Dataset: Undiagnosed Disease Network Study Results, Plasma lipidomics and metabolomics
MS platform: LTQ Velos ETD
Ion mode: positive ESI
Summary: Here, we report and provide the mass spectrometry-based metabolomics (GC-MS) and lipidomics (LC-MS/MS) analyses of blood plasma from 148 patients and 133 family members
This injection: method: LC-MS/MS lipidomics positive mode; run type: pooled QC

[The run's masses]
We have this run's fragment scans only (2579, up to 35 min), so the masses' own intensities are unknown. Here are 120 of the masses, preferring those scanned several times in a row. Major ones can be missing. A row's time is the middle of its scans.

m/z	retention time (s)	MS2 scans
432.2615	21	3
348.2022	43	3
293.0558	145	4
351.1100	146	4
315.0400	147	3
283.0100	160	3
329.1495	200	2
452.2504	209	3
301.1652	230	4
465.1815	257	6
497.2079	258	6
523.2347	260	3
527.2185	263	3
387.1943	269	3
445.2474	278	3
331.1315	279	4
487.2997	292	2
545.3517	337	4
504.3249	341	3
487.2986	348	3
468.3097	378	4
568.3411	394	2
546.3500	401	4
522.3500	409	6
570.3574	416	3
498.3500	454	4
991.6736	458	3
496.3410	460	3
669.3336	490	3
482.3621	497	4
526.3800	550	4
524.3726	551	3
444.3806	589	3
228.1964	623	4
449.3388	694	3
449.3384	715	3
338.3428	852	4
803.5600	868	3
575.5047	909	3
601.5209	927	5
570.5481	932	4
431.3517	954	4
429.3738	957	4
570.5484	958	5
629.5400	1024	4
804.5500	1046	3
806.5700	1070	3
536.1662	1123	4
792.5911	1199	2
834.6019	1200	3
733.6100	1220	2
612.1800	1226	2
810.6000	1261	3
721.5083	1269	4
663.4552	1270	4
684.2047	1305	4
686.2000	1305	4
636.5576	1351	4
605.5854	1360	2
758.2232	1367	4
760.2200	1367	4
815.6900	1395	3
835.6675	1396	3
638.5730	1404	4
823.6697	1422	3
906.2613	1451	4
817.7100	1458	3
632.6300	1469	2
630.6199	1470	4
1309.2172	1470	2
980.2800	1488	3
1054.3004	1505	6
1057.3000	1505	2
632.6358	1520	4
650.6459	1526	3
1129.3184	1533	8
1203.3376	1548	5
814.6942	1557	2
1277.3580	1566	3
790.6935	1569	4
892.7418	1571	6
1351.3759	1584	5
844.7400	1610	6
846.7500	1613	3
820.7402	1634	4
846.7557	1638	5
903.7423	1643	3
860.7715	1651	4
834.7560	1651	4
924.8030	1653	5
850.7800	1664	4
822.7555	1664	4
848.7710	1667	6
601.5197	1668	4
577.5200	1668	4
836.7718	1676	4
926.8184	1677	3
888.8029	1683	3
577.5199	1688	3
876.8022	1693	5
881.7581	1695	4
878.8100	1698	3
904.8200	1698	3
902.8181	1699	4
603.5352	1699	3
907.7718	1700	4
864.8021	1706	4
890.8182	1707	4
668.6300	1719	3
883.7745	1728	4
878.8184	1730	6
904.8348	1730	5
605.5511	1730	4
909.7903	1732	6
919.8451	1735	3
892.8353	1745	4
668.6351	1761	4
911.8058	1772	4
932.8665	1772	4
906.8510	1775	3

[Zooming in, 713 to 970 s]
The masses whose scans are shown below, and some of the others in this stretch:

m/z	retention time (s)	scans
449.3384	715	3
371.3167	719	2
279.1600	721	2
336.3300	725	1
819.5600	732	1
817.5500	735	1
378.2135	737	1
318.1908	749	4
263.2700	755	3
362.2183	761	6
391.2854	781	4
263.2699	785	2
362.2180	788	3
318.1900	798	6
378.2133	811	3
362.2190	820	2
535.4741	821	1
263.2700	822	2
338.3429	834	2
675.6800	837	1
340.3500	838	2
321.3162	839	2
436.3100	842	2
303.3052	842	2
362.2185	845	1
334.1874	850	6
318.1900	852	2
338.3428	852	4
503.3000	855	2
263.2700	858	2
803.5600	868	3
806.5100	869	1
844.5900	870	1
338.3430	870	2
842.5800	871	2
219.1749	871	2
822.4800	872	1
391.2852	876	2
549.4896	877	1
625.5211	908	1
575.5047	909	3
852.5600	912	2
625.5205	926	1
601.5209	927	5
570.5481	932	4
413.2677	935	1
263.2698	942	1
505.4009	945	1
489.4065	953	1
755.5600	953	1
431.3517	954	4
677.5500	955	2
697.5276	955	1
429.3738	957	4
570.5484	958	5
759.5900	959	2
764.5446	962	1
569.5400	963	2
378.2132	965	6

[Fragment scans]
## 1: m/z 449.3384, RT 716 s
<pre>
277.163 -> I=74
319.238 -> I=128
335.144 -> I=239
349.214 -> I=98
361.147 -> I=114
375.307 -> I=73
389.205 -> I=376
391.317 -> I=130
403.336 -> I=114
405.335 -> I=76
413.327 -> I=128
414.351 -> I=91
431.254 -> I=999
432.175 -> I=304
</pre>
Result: Best ion formula, uncertain: C26H45N2O4+. A better scan would help confirm this. Some main peaks are unassigned, so the spectrum may be mixed.

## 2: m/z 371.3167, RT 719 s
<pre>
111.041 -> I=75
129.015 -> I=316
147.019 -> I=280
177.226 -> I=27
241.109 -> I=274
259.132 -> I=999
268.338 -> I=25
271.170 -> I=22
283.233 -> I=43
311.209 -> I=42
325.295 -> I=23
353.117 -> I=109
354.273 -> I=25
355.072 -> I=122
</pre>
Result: Ion formula C22H43O4+; adduct and structure open. A better scan would help confirm this. Some main peaks are unassigned, so the spectrum may be mixed.

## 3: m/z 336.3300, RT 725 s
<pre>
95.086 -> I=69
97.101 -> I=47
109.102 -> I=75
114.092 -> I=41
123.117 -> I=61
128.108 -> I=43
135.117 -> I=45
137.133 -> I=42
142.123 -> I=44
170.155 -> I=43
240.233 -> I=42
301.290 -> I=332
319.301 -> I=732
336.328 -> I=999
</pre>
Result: Small ions: 135.117 C10H15+, 128.108 C7H14NO+, 123.117 C9H15+, 114.092 C6H12NO+, 109.102 C8H13+, 97.101 C7H13+, 95.086 C7H11+. Formula: undetermined. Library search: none.

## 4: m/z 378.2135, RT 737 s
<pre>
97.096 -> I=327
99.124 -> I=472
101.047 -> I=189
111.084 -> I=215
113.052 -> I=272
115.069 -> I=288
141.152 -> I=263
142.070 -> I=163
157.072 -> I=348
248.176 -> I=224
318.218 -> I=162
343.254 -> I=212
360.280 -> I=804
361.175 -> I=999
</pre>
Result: Best ion formula, uncertain: C17H32NO8+. A better scan would help confirm this.

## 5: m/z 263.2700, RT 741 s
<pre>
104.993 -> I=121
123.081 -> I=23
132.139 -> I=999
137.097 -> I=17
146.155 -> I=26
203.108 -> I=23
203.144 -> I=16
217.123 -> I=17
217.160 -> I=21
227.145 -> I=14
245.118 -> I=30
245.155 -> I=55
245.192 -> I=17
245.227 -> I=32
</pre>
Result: Best ion formula, uncertain: C14H35N2O2+. (p = 0.74).
Fragment ions: 132.139: C7H18NO+

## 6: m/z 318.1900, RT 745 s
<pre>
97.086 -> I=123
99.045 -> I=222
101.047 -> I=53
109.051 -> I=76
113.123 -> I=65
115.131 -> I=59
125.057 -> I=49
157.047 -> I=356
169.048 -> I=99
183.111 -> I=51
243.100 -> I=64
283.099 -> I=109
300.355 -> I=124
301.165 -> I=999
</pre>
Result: Ion C15H28NO6+, likely [M+NH4]+ of C15H24O6; structure open. A better scan would help confirm this. (p = 0.82).
Fragment ions: 301.165: C15H25O6+ | 109.051: C3H9O4+

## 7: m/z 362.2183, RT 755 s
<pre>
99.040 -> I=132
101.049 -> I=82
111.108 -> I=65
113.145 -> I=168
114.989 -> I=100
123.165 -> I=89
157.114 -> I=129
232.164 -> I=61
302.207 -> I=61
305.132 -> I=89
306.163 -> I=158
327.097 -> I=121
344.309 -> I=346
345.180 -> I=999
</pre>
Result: Ion formula C17H32NO7+; adduct and structure open. A better scan would help confirm this.

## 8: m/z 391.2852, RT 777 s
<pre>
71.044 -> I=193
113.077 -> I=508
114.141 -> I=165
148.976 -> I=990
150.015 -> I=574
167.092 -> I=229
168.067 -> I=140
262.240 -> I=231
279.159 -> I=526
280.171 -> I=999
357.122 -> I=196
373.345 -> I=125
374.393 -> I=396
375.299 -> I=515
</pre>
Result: Best ion formula, uncertain: C24H39O4+. Some main peaks are unassigned, so the spectrum may be mixed.

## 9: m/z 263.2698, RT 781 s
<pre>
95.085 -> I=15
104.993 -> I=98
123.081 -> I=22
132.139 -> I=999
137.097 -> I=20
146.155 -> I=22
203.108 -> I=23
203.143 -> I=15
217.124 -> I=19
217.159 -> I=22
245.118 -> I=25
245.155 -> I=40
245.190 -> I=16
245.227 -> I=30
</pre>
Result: Best ion formula, uncertain: C14H35N2O2+. (p = 0.74).
Fragment ions: 132.139: C7H18NO+

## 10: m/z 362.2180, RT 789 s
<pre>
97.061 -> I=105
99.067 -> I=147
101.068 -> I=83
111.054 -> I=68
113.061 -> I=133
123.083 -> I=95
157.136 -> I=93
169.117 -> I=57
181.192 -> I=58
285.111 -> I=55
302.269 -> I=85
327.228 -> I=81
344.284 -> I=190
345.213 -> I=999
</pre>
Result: Ion formula C17H32NO7+; adduct and structure open. A better scan would help confirm this.

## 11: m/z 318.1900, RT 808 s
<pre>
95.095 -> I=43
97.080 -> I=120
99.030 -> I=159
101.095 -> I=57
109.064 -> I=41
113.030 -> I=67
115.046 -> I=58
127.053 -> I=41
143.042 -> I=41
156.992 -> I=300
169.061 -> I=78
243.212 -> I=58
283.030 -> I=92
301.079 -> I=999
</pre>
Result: Ion formula C15H28NO6+; adduct and structure open. A better scan would help confirm this. Some main peaks are unassigned, so the spectrum may be mixed.

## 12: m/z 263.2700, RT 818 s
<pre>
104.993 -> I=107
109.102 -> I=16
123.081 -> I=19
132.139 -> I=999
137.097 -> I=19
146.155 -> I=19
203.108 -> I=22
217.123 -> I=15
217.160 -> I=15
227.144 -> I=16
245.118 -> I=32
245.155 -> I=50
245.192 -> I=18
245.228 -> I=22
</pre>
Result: Best ion formula, uncertain: C14H35N2O2+. (p = 0.74).
Fragment ions: 132.139: C7H18NO+

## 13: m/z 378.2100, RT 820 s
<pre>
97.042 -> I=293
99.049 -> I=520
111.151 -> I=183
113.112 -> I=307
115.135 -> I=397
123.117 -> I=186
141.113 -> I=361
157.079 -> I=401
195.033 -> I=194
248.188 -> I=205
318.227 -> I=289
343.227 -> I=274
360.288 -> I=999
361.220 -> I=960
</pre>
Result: Small ions: 141.113 C6H13N4+, 123.117 C9H15+. Formula: undetermined. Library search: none.

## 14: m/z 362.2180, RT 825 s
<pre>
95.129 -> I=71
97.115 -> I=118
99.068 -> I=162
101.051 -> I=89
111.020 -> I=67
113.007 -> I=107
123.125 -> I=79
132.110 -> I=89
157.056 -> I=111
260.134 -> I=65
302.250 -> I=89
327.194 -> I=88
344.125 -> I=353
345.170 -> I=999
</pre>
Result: Ion formula C17H32NO7+; adduct and structure open. A better scan would help confirm this.

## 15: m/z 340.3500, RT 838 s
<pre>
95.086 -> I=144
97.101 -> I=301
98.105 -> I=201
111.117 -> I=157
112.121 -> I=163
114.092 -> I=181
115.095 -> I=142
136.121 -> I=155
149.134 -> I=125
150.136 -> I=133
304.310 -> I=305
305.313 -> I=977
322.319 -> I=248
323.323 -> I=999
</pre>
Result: Mass differences fit NH3 to 323.323, H2O + NH3 to 305.313. Small ions: 114.092 C6H12NO+, 111.117 C8H15+, 97.101 C7H13+, 95.086 C7H11+. Formula: undetermined. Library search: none.

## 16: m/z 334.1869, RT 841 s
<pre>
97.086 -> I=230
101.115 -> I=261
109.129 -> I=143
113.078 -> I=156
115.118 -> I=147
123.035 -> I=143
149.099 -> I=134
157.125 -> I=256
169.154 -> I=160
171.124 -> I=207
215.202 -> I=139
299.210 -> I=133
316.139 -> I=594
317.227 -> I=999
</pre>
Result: Best ion formula, uncertain: C15H28NO7+. A better scan would help confirm this.

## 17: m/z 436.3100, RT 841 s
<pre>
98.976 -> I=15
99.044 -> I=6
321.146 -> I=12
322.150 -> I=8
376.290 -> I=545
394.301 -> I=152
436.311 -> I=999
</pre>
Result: Mass differences fit C2H2O to 394.301, C2H4O2 to 376.290. Tentative formulas, best first: C22H46NO5S+, score 0.56. Assuming C22H46NO5S+: fragments: 394.301 C20H44NO4S+, 376.290 C20H42NO3S+. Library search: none.

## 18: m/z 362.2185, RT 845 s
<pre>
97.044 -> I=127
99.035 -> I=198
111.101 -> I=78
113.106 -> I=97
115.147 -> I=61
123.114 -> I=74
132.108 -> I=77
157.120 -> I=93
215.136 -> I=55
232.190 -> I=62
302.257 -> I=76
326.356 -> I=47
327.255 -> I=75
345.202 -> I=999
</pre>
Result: Ion formula C17H32NO7+; adduct and structure open. A better scan would help confirm this.

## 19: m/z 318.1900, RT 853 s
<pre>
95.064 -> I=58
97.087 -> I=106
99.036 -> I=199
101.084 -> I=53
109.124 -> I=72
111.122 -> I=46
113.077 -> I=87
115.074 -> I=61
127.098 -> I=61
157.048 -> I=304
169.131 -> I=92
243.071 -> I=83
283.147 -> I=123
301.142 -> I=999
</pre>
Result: Ion formula C15H28NO6+; adduct and structure open. A better scan would help confirm this. Some main peaks are unassigned, so the spectrum may be mixed.

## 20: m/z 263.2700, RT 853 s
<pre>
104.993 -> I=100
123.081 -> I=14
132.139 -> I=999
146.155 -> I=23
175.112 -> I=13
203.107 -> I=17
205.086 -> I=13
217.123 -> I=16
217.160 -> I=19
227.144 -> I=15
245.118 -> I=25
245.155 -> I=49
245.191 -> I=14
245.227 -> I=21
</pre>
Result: Best ion formula, uncertain: C14H35N2O2+. (p = 0.74).
Fragment ions: 132.139: C7H18NO+

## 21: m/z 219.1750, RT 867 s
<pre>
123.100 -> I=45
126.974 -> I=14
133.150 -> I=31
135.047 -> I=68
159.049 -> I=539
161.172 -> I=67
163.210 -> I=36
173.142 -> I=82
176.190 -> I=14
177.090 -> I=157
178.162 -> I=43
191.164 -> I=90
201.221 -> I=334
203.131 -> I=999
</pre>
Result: Best ion formula, uncertain: C15H23O+. A better scan would help confirm this. Some main peaks are unassigned, so the spectrum may be mixed.

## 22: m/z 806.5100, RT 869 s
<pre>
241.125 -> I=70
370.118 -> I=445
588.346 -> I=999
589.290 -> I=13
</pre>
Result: Ion C48H69N3NaO6+, likely [M+Na]+ of C48H69N3O6; structure open. (p = 0.75). Likely class: Benzene and substituted derivatives. A better scan would help confirm this.
Fragment ions: 370.118: C20H17N3NaO3+

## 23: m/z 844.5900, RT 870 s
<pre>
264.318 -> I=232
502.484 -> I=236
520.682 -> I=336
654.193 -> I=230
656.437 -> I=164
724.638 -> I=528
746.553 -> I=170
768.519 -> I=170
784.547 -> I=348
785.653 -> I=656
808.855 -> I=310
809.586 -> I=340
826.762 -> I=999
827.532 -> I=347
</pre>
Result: Best ion formula, uncertain: C49H83NO8P+. A better scan would help confirm this.

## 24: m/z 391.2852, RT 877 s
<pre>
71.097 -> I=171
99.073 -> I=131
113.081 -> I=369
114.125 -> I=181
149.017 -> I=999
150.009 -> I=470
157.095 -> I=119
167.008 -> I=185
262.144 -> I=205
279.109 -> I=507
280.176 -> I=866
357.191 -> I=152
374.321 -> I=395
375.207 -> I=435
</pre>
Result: Best ion formula, uncertain: C24H39O4+. A better scan would help confirm this. Some main peaks are unassigned, so the spectrum may be mixed.

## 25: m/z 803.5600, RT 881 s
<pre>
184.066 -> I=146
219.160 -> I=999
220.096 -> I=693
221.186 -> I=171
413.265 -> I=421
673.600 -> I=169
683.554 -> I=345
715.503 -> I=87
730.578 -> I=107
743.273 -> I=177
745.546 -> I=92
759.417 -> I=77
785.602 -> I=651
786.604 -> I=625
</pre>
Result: [M+NH4]+ of C48H69N3O6; a weak lead is Irganox 3114, CC(C)(C)c1cc(Cn2c(=O)n(Cc3cc(C(C)(C)C)c(O)c(C(C)(C)C)c3)c(=O)n(Cc3cc(C(C)(C)C)c(O)c(C(C)(C)C)c3)c2=O)cc(C(C)(C)C)c1O or something close to it. The selected precursor is its M+2 isotope peak. (p = 0.56)

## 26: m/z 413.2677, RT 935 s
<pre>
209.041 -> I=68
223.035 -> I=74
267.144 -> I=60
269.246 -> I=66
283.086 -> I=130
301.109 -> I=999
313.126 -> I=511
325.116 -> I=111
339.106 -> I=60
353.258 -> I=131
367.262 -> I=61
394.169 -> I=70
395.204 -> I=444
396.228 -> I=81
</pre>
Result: Best ion formula, uncertain: C24H38NaO4+. A better scan would help confirm this.

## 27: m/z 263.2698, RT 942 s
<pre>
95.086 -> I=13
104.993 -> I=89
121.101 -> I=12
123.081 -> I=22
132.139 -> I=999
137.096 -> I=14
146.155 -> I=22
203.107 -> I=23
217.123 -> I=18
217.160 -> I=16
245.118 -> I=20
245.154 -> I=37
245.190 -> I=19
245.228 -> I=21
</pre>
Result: Best ion formula, uncertain: C14H35N2O2+. (p = 0.74).
Fragment ions: 132.139: C7H18NO+

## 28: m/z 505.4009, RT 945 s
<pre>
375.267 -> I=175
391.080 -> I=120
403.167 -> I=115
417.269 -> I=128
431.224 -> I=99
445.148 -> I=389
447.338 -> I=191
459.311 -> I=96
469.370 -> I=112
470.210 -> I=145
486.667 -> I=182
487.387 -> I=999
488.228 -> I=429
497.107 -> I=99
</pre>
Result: Best ion formula, uncertain: C30H53N2O4+. A better scan would help confirm this.

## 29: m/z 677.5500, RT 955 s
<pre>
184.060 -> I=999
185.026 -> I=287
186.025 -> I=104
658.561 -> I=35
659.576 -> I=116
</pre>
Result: Best ion formula, uncertain: C37H76N2O6P+. The selected precursor is its M+2 isotope peak.

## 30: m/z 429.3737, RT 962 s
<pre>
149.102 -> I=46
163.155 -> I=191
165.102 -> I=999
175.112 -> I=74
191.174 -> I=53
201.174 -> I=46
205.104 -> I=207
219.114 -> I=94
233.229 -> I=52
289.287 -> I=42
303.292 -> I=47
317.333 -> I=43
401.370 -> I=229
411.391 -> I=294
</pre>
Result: Ion formula C29H49O2+; adduct and structure open. A better scan would help confirm this. Some main peaks are unassigned, so the spectrum may be mixed.

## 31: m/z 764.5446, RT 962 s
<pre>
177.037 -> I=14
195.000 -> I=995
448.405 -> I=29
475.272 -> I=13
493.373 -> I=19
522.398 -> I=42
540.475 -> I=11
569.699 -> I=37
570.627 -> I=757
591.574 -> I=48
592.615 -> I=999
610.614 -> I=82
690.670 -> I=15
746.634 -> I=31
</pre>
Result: Best ion formula, uncertain: C40H79NO10P+. A better scan would help confirm this. Some main peaks are unassigned, so the spectrum may be mixed.

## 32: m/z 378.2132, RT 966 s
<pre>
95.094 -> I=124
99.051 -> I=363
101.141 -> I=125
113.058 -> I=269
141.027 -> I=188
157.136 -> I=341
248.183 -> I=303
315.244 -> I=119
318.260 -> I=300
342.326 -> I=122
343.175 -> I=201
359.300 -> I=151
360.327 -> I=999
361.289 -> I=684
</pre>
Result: Best ion formula, uncertain: C17H32NO8+. A better scan would help confirm this.

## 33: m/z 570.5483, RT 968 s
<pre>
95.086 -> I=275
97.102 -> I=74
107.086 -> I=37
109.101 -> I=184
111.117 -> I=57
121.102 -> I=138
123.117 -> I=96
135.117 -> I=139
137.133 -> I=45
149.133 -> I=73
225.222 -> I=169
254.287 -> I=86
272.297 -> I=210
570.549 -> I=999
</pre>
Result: Small ions: 149.133 C11H17+, 137.133 C10H17+, 135.117 C10H15+, 123.117 C9H15+, 121.102 C9H13+, 111.117 C8H15+, 109.101 C8H13+, 107.086 C8H11+, 97.102 C7H13+, 95.086 C7H11+. Formula: undetermined. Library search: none.

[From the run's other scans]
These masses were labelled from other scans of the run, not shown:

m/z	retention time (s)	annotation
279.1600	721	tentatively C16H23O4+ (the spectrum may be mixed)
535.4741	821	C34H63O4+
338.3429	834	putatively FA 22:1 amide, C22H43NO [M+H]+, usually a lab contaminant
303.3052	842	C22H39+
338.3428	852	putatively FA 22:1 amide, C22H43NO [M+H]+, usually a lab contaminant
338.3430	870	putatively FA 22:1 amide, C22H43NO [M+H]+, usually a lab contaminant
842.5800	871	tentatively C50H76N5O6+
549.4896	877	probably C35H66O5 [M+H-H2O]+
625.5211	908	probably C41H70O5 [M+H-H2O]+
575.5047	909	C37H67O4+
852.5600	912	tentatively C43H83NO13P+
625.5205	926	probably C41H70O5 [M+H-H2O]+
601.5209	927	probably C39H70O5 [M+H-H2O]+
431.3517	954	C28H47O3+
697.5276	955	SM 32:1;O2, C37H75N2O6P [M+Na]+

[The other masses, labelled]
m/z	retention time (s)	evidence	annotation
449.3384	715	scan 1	tentatively C26H45N2O4+ (the spectrum may be mixed)
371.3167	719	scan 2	probably C22H43O4+ (the spectrum may be mixed)
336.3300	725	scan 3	no label
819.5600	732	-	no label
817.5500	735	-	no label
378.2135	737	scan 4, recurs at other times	tentatively C17H32NO8+ (perhaps background, or a peak's tail)
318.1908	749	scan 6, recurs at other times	probably C15H24O6 [M+NH4]+ (perhaps background, or a peak's tail)
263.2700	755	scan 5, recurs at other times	tentatively C14H35N2O2+ (perhaps background, or a peak's tail)
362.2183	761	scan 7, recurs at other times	probably C17H32NO7+ (perhaps background, or a peak's tail)
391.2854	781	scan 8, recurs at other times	tentatively C24H39O4+ (the spectrum may be mixed) (perhaps background, or a peak's tail)
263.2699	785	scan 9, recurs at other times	tentatively C14H35N2O2+ (perhaps background, or a peak's tail)
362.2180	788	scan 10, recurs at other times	probably C17H32NO7+ (perhaps background, or a peak's tail)
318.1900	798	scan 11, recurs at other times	probably C15H28NO6+ (the spectrum may be mixed) (perhaps background, or a peak's tail)
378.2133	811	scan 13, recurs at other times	no label (perhaps background, or a peak's tail)
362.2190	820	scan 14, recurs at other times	probably C17H32NO7+ (perhaps background, or a peak's tail)
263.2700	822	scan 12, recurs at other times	tentatively C14H35N2O2+ (perhaps background, or a peak's tail)
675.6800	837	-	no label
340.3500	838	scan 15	no label
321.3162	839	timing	probably [M+H-NH3]+ of the molecule that gives 338.3429 (putatively FA 22:1 amide), usually a lab contaminant
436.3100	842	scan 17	no label
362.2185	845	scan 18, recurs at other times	probably C17H32NO7+ (perhaps background, or a peak's tail)
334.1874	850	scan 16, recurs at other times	tentatively C15H28NO7+ (perhaps background, or a peak's tail)
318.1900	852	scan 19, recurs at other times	probably C15H28NO6+ (the spectrum may be mixed) (perhaps background, or a peak's tail)
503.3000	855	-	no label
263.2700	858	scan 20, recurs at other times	tentatively C14H35N2O2+ (perhaps background, or a peak's tail)
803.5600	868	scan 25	perhaps an isotope peak of C48H73N4O6+
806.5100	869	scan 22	probably C48H69N3O6 [M+Na]+
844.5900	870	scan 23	tentatively C49H83NO8P+
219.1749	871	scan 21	tentatively C15H23O+ (the spectrum may be mixed)
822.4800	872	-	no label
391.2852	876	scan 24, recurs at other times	tentatively C24H39O4+ (the spectrum may be mixed) (perhaps background, or a peak's tail)
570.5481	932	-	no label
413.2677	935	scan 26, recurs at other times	tentatively C24H38NaO4+ (perhaps background, or a peak's tail)
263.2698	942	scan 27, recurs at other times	tentatively C14H35N2O2+ (perhaps background, or a peak's tail)
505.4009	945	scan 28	tentatively C30H53N2O4+
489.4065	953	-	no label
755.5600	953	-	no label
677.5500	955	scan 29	perhaps an isotope peak of C37H76N2O6P+
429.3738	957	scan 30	probably C29H49O2+ (the spectrum may be mixed)
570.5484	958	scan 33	no label
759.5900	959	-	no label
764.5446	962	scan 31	tentatively C40H79NO10P+ (the spectrum may be mixed)
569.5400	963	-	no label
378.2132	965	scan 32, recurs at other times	tentatively C17H32NO8+ (perhaps background, or a peak's tail)

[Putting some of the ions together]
- At 834 s, 2 masses probably come from one molecule, putatively FA 22:1 amide (C22H43NO), usually a lab contaminant: 338.3429 [M+H]+ and 321.3162 [M+H-NH3]+.